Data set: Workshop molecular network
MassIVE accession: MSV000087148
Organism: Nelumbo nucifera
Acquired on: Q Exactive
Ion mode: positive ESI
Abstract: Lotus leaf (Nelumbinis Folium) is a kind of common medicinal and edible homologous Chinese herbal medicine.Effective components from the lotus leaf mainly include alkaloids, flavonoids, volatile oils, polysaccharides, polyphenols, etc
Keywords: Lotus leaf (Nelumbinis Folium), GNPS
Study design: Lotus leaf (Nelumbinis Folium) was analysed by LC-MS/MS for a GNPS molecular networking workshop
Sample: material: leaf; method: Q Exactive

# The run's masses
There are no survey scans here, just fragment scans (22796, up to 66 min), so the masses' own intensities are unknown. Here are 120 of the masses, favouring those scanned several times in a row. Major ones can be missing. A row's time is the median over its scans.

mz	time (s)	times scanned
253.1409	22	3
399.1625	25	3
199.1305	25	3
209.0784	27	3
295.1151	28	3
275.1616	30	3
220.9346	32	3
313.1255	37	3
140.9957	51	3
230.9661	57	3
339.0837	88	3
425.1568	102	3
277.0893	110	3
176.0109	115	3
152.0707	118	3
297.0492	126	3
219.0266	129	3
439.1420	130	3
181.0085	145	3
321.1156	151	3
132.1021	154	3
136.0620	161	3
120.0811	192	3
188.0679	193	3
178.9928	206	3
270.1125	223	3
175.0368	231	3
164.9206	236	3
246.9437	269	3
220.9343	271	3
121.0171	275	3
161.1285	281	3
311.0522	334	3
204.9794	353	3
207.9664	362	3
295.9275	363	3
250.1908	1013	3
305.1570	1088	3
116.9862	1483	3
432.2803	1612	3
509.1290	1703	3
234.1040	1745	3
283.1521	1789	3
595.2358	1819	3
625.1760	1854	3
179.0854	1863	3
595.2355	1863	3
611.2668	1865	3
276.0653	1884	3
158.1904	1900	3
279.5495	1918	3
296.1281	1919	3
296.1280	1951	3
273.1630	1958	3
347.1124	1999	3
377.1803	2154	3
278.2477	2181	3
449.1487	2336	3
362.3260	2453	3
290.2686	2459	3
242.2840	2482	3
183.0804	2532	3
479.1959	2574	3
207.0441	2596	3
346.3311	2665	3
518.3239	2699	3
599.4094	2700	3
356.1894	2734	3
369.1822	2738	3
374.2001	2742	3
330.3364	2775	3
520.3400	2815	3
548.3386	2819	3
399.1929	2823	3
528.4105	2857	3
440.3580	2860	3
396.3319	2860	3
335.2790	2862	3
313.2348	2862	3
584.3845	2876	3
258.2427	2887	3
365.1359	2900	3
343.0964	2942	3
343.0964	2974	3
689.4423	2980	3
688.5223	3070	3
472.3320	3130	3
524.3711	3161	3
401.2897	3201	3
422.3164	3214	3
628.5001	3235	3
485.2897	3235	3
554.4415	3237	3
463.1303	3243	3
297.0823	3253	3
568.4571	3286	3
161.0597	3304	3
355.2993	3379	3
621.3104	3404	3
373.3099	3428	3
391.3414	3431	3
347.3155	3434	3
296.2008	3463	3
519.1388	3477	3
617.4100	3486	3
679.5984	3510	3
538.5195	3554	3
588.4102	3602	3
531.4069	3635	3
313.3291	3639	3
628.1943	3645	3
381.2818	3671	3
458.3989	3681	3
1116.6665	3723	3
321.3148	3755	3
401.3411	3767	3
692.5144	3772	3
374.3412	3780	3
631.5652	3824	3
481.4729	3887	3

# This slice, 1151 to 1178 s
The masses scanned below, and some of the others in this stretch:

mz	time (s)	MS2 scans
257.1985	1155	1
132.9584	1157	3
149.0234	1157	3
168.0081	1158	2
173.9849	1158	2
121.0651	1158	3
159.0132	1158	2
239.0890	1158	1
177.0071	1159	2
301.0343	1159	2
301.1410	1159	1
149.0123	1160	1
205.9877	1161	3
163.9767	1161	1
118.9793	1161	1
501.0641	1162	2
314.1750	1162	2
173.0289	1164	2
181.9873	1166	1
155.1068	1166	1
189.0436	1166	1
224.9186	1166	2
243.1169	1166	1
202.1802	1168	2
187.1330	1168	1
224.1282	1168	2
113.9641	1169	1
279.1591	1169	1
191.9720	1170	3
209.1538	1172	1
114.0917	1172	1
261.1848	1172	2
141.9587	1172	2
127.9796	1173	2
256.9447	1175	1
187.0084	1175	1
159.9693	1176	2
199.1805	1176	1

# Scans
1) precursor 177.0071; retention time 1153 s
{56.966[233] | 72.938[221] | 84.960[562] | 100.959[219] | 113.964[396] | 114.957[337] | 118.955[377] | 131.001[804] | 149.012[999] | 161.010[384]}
Reads as inorganic or metal-containing ion.

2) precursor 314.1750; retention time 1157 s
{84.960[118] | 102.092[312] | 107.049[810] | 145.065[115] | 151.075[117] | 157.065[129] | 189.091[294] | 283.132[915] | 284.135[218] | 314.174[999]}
Formula C19H23NO3, ion [M+H]+. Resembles Armepavine (COc1cc2c(cc1OC)C(Cc1ccc(O)cc1)N(C)CC2) but not peak for peak; possibly an isomer.
Fragment ions: 314.174 precursor | 283.132 C18H19O3+ (loss of CH5N) | 189.091 C12H13O2+ (loss of C7H11NO) | 151.075 C9H11O2+ (loss of C10H13NO) | 145.065 C10H9O+ (loss of C9H15NO2) | 107.049 C7H7O+

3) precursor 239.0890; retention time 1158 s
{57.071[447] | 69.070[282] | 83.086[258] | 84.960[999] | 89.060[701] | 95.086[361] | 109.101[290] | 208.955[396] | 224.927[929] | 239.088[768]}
Tentative composition C10H16NaO5+. This spectrum alone may not be enough to confirm it.
Fragment ions: 239.088 precursor | 109.101 C8H13+ (loss of C2H3NaO5) | 95.086 C7H11+ (loss of C3H5NaO5) | 89.060 C4H9O2+ (loss of C6H7NaO3) | 83.086 C6H11+ (loss of C4H5NaO5) | 69.070 C5H9+ (loss of C5H7NaO5) | 57.071 C4H9+ (loss of C6H7NaO5)

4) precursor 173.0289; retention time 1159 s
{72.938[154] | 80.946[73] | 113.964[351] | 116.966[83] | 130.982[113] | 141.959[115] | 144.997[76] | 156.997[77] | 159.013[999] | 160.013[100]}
Reads as inorganic or metal-containing ion.

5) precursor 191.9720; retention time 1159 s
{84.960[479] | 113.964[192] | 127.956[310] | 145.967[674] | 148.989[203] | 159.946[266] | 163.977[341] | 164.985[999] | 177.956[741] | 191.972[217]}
Reads as inorganic or metal-containing ion.

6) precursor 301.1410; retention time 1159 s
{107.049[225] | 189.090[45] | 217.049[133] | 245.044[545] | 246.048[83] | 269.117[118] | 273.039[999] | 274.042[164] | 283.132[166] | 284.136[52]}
Composition C16H22NaO4+; not identified further. This ion alone may not settle the call.

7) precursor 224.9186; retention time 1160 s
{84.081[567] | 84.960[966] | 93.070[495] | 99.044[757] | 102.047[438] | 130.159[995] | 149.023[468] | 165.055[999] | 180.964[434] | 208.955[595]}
No confident match or formula.

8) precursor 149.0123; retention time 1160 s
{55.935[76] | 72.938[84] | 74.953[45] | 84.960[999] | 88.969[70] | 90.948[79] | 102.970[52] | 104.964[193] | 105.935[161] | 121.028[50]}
Reads as inorganic or metal-containing ion.

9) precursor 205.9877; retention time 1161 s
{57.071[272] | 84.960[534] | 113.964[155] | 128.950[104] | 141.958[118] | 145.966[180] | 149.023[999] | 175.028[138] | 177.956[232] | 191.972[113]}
Neutral losses: C2H4 to 177.956, C2H4O2 to 145.966.

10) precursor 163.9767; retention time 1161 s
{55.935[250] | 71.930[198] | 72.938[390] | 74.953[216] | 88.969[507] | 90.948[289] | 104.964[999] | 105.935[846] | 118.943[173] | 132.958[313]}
Reads as inorganic or metal-containing ion.

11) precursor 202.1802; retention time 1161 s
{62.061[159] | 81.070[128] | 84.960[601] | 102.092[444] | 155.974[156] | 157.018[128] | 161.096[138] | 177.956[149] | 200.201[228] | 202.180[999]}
Tentative composition C11H24NO2+.

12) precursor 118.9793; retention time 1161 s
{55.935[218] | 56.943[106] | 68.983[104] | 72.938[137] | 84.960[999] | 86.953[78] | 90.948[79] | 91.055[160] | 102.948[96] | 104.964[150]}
Reads as inorganic or metal-containing ion.

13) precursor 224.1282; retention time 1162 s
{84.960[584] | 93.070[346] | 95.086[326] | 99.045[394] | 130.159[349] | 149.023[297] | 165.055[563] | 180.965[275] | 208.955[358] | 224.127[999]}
Tentative composition C12H18NO3+.
Fragment ions: 224.127 precursor | 165.055 C9H9O3+ (loss of C3H9N) | 99.045 C5H7O2+ (loss of C7H11NO) | 95.086 C7H11+ (loss of C5H7NO3) | 93.070 C7H9+ (loss of C5H9NO3)

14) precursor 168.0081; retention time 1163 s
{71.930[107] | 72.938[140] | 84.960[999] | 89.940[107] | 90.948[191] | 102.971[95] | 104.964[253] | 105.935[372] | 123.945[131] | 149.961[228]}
Reads as inorganic or metal-containing ion.

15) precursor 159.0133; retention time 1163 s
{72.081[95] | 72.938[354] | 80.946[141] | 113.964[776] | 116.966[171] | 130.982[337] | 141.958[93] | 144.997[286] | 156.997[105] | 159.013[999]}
Reads as inorganic or metal-containing ion.

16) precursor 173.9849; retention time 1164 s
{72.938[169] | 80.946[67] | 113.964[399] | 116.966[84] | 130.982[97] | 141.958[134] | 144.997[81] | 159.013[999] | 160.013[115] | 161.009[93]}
Reads as inorganic or metal-containing ion.

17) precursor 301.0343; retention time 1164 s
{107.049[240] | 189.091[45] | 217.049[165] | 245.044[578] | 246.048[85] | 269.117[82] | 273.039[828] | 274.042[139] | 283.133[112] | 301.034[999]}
Ion C15H9O7+, likely [M+H]+ of C15H8O7; structure open.
Fragment ions: 301.034 precursor | 273.039 C14H9O6+ (loss of CO) | 245.044 C13H9O5+ (loss of C2O2) | 217.049 C12H9O4+ (loss of C3O3)

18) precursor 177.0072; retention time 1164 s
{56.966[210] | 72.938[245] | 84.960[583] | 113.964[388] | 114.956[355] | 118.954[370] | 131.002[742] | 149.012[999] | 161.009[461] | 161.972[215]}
Reads as inorganic or metal-containing ion.

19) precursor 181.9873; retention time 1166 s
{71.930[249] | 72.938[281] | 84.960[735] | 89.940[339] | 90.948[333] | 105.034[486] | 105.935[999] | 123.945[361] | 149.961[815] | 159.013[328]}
Reads as inorganic or metal-containing ion.

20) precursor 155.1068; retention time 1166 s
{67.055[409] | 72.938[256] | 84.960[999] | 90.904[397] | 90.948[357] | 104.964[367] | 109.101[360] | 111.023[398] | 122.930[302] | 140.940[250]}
Ion C9H15O2+, likely [M+H]+ of C9H14O2; structure open. Much of the strong signal is not assigned to this ion.

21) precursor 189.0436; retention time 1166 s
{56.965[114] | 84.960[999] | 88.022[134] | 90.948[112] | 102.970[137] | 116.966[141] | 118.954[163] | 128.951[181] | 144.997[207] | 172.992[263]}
No confident match or formula.

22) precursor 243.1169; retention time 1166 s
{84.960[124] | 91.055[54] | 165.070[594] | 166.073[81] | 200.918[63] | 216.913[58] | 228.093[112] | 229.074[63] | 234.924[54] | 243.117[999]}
[M+H-H2O]+ of C19H16O; best candidate, uncertain: Triphenylmethanol, OC(c1ccccc1)(c1ccccc1)c1ccccc1.
Fragment ions: 243.117 precursor | 228.093 C18H12+• | 165.070 C13H9+ (loss of C6H6) | 91.055 C7H7+ (loss of C12H8)
Ranked candidates: Triphenylmethanol, OC(c1ccccc1)(c1ccccc1)c1ccccc1 as [M+H-H2O]+, p=56% | 9-phenyl-9H-fluorene, c1ccc(C2c3ccccc3-c3ccccc32)cc1 as [M+H]+, p=3% | other, p=41%

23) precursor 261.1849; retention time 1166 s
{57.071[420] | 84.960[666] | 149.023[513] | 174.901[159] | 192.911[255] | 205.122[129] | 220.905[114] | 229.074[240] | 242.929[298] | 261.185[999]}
Tentative composition C17H25O2+. This spectrum alone may not be enough to confirm it.

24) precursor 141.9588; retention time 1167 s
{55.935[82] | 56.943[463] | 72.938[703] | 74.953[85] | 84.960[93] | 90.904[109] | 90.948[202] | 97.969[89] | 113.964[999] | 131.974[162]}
Reads as inorganic or metal-containing ion.

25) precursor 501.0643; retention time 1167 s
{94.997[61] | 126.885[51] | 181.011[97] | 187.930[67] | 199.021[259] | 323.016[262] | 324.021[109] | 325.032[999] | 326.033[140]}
Likely Quercetin-3-O-glucuronide, O=C(O)C1OC(Oc2c(-c3ccc(O)c(O)c3)oc3cc(O)cc(O)c3c2=O)C(O)C(O)C1O or a close isomer (C21H18O13, [M+Na]+).
Fragment ions: 325.032 C15H10NaO7+ (loss of C6H8O6) | 323.016 C15H8NaO7+ (loss of C6H10O6) | 199.021 C6H8NaO6+ | 181.011 C6H6NaO5+

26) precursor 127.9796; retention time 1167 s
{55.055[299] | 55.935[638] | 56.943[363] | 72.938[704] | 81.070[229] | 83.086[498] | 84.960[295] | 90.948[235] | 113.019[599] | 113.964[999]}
Reads as iron adduct ion (FeC3H6NO+).

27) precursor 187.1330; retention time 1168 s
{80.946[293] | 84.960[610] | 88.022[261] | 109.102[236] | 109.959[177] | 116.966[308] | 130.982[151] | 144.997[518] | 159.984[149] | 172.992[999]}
Tentative composition C10H19O3+. This spectrum alone may not be enough to confirm it. Much of the strong signal is not assigned to this ion.

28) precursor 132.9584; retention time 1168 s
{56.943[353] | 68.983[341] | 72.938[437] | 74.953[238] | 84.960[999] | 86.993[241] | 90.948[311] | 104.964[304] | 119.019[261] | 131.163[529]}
Reads as inorganic or metal-containing ion.

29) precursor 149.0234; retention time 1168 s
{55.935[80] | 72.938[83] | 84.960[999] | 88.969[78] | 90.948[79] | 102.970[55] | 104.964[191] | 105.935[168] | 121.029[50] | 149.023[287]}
Reads as inorganic or metal-containing ion.

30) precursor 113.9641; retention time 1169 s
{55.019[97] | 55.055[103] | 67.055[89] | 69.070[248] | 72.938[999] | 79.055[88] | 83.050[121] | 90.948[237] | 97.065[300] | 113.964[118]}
Reads as iron adduct ion (FeC2H4NO+).

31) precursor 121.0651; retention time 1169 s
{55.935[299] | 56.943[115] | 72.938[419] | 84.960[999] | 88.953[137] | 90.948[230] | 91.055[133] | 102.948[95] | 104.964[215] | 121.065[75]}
Tentative composition C8H9O+. This spectrum alone may not be enough to confirm it. Much of the strong signal is not assigned to this ion.

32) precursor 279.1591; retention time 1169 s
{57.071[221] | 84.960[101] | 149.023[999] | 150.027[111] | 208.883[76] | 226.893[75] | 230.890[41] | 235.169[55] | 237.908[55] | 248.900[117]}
Ion C16H23O4+, likely [M+H]+ of C16H22O4; structure open.
Fragment ions: 235.169 C15H23O2+ (loss of CO2) | 149.023 C8H5O3+ (loss of C8H18O) | 57.071 C4H9+
Ranked candidates for C16H22O4 [M+H]+: Octyl hydrogen phthalate, CCCCCCCCOC(=O)c1ccccc1C(=O)O, p=10% | Diisobutyl phthalate, CC(C)COC(=O)c1ccccc1C(=O)OCC(C)C, p=7% | MEHP, CCCCC(CC)COC(=O)c1ccccc1C(=O)O, p=5% | Dibutyl phthalate, CCCCOC(=O)c1ccccc1C(=O)OCCCC, p=5% | other, p=73%

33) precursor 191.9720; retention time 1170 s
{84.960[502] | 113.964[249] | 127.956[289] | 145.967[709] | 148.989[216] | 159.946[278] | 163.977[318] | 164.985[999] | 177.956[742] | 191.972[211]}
Reads as inorganic or metal-containing ion.

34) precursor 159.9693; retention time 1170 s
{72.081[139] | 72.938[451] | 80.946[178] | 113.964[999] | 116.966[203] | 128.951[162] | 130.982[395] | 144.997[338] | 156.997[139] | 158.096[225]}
Reads as inorganic or metal-containing ion.

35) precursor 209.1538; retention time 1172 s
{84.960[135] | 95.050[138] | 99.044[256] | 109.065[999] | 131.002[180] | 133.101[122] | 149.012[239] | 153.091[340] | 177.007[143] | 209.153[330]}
Ion C13H21O2+, likely [M+H]+ of C13H20O2; structure open.
Fragment ions: 209.153 precursor | 153.091 C9H13O2+ (loss of C4H8) | 133.101 C10H13+ (loss of C3H8O2) | 109.065 C7H9O+ (loss of C6H12O) | 99.044 C5H7O2+ (loss of C8H14) | 95.050 C6H7O+ (loss of C7H14O)

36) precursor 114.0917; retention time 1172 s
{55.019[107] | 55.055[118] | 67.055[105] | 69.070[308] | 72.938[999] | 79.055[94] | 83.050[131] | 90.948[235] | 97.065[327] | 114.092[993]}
Composition C6H12NO+; not identified further.

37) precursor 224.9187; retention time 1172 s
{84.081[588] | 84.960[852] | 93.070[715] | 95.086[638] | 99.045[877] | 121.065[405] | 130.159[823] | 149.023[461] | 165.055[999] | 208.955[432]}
No annotation.

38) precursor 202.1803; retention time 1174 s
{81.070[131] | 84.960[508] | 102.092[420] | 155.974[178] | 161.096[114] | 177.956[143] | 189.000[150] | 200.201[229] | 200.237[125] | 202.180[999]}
Composition C11H24NO2+; not identified further.

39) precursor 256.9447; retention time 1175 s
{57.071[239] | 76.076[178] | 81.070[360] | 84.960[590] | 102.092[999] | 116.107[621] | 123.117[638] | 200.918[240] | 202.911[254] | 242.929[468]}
No confident match or formula.

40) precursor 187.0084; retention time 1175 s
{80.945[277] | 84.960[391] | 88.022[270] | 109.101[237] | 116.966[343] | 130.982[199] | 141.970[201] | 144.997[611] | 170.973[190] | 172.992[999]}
Reads as inorganic or metal-containing ion.

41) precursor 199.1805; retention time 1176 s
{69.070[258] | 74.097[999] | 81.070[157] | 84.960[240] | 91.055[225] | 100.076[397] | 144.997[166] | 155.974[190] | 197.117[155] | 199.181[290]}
Tentative composition C11H23N2O+. This spectrum alone may not be enough to confirm it.
Fragment ions: 199.181 precursor | 100.076 C5H10NO+ (loss of C6H13N) | 91.055 C7H7+ | 81.070 C6H9+ (loss of C5H14N2O) | 74.097 C4H12N+ (loss of C7H11NO) | 69.070 C5H9+ (loss of C6H14N2O)
Ranked candidates for C11H22N2O [M+H]+: 3-cyclohexyl-1,1-diethylurea, CCN(CC)C(=O)NC1CCCCC1, p=23% | other, p=77%

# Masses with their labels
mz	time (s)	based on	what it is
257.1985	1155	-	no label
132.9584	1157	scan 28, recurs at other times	probably an inorganic or metal-containing ion (perhaps background, or a peak's tail)
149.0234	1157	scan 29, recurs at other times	probably an inorganic or metal-containing ion (perhaps background, or a peak's tail)
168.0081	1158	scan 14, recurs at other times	probably an inorganic or metal-containing ion (perhaps background, or a peak's tail)
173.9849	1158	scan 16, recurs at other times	probably an inorganic or metal-containing ion (perhaps background, or a peak's tail)
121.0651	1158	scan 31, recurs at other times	tentatively C8H9O+ (the spectrum may be mixed) (perhaps background, or a peak's tail)
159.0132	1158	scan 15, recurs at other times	probably an inorganic or metal-containing ion (perhaps background, or a peak's tail)
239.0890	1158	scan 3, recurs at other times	tentatively C10H16NaO5+ (perhaps background, or a peak's tail)
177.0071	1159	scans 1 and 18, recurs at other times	probably an inorganic or metal-containing ion (perhaps background, or a peak's tail)
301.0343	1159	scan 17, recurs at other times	probably C15H8O7 [M+H]+ (perhaps background, or a peak's tail)
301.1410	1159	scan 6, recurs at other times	probably C16H22NaO4+ (perhaps background, or a peak's tail)
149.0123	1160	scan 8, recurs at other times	probably an inorganic or metal-containing ion (perhaps background, or a peak's tail)
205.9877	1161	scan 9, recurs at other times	no label (perhaps background, or a peak's tail)
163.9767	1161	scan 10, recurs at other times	probably an inorganic or metal-containing ion (perhaps background, or a peak's tail)
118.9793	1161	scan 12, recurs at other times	probably an inorganic or metal-containing ion (perhaps background, or a peak's tail)
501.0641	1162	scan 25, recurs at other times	likely Quercetin-3-O-glucuronide or an isomer, C21H18O13 [M+Na]+ (perhaps background, or a peak's tail)
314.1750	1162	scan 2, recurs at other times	tentatively Armepavine or an isomer, C19H23NO3 [M+H]+ (perhaps background, or a peak's tail)
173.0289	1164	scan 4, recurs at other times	probably an inorganic or metal-containing ion (perhaps background, or a peak's tail)
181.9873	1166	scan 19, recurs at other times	probably an inorganic or metal-containing ion (perhaps background, or a peak's tail)
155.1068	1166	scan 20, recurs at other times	probably C9H14O2 [M+H]+ (the spectrum may be mixed) (perhaps background, or a peak's tail)
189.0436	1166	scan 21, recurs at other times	no label (perhaps background, or a peak's tail)
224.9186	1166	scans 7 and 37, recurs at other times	no label (perhaps background, or a peak's tail)
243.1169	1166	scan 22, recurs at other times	tentatively Triphenylmethanol, C19H16O [M+H-H2O]+ (perhaps background, or a peak's tail)
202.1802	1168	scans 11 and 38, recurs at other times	tentatively C11H24NO2+ (perhaps background, or a peak's tail)
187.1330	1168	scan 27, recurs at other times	tentatively C10H19O3+ (the spectrum may be mixed) (perhaps background, or a peak's tail)
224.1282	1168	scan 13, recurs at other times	tentatively C12H18NO3+ (perhaps background, or a peak's tail)
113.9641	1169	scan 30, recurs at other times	probably an iron adduct ion (perhaps background, or a peak's tail)
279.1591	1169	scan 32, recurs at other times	probably C16H22O4 [M+H]+ (perhaps background, or a peak's tail)
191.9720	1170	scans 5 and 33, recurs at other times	probably an inorganic or metal-containing ion (perhaps background, or a peak's tail)
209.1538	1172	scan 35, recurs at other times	probably C13H20O2 [M+H]+ (perhaps background, or a peak's tail)
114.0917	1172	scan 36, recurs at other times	probably C6H12NO+ (perhaps background, or a peak's tail)
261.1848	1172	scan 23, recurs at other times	tentatively C17H25O2+ (perhaps background, or a peak's tail)
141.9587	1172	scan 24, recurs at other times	probably an inorganic or metal-containing ion (perhaps background, or a peak's tail)
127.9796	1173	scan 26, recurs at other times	probably an iron adduct ion (perhaps background, or a peak's tail)
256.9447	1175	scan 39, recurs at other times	no label (perhaps background, or a peak's tail)
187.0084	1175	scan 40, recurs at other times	probably an inorganic or metal-containing ion (perhaps background, or a peak's tail)
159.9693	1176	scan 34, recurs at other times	probably an inorganic or metal-containing ion (perhaps background, or a peak's tail)
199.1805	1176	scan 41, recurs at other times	tentatively C11H23N2O+ (perhaps background, or a peak's tail)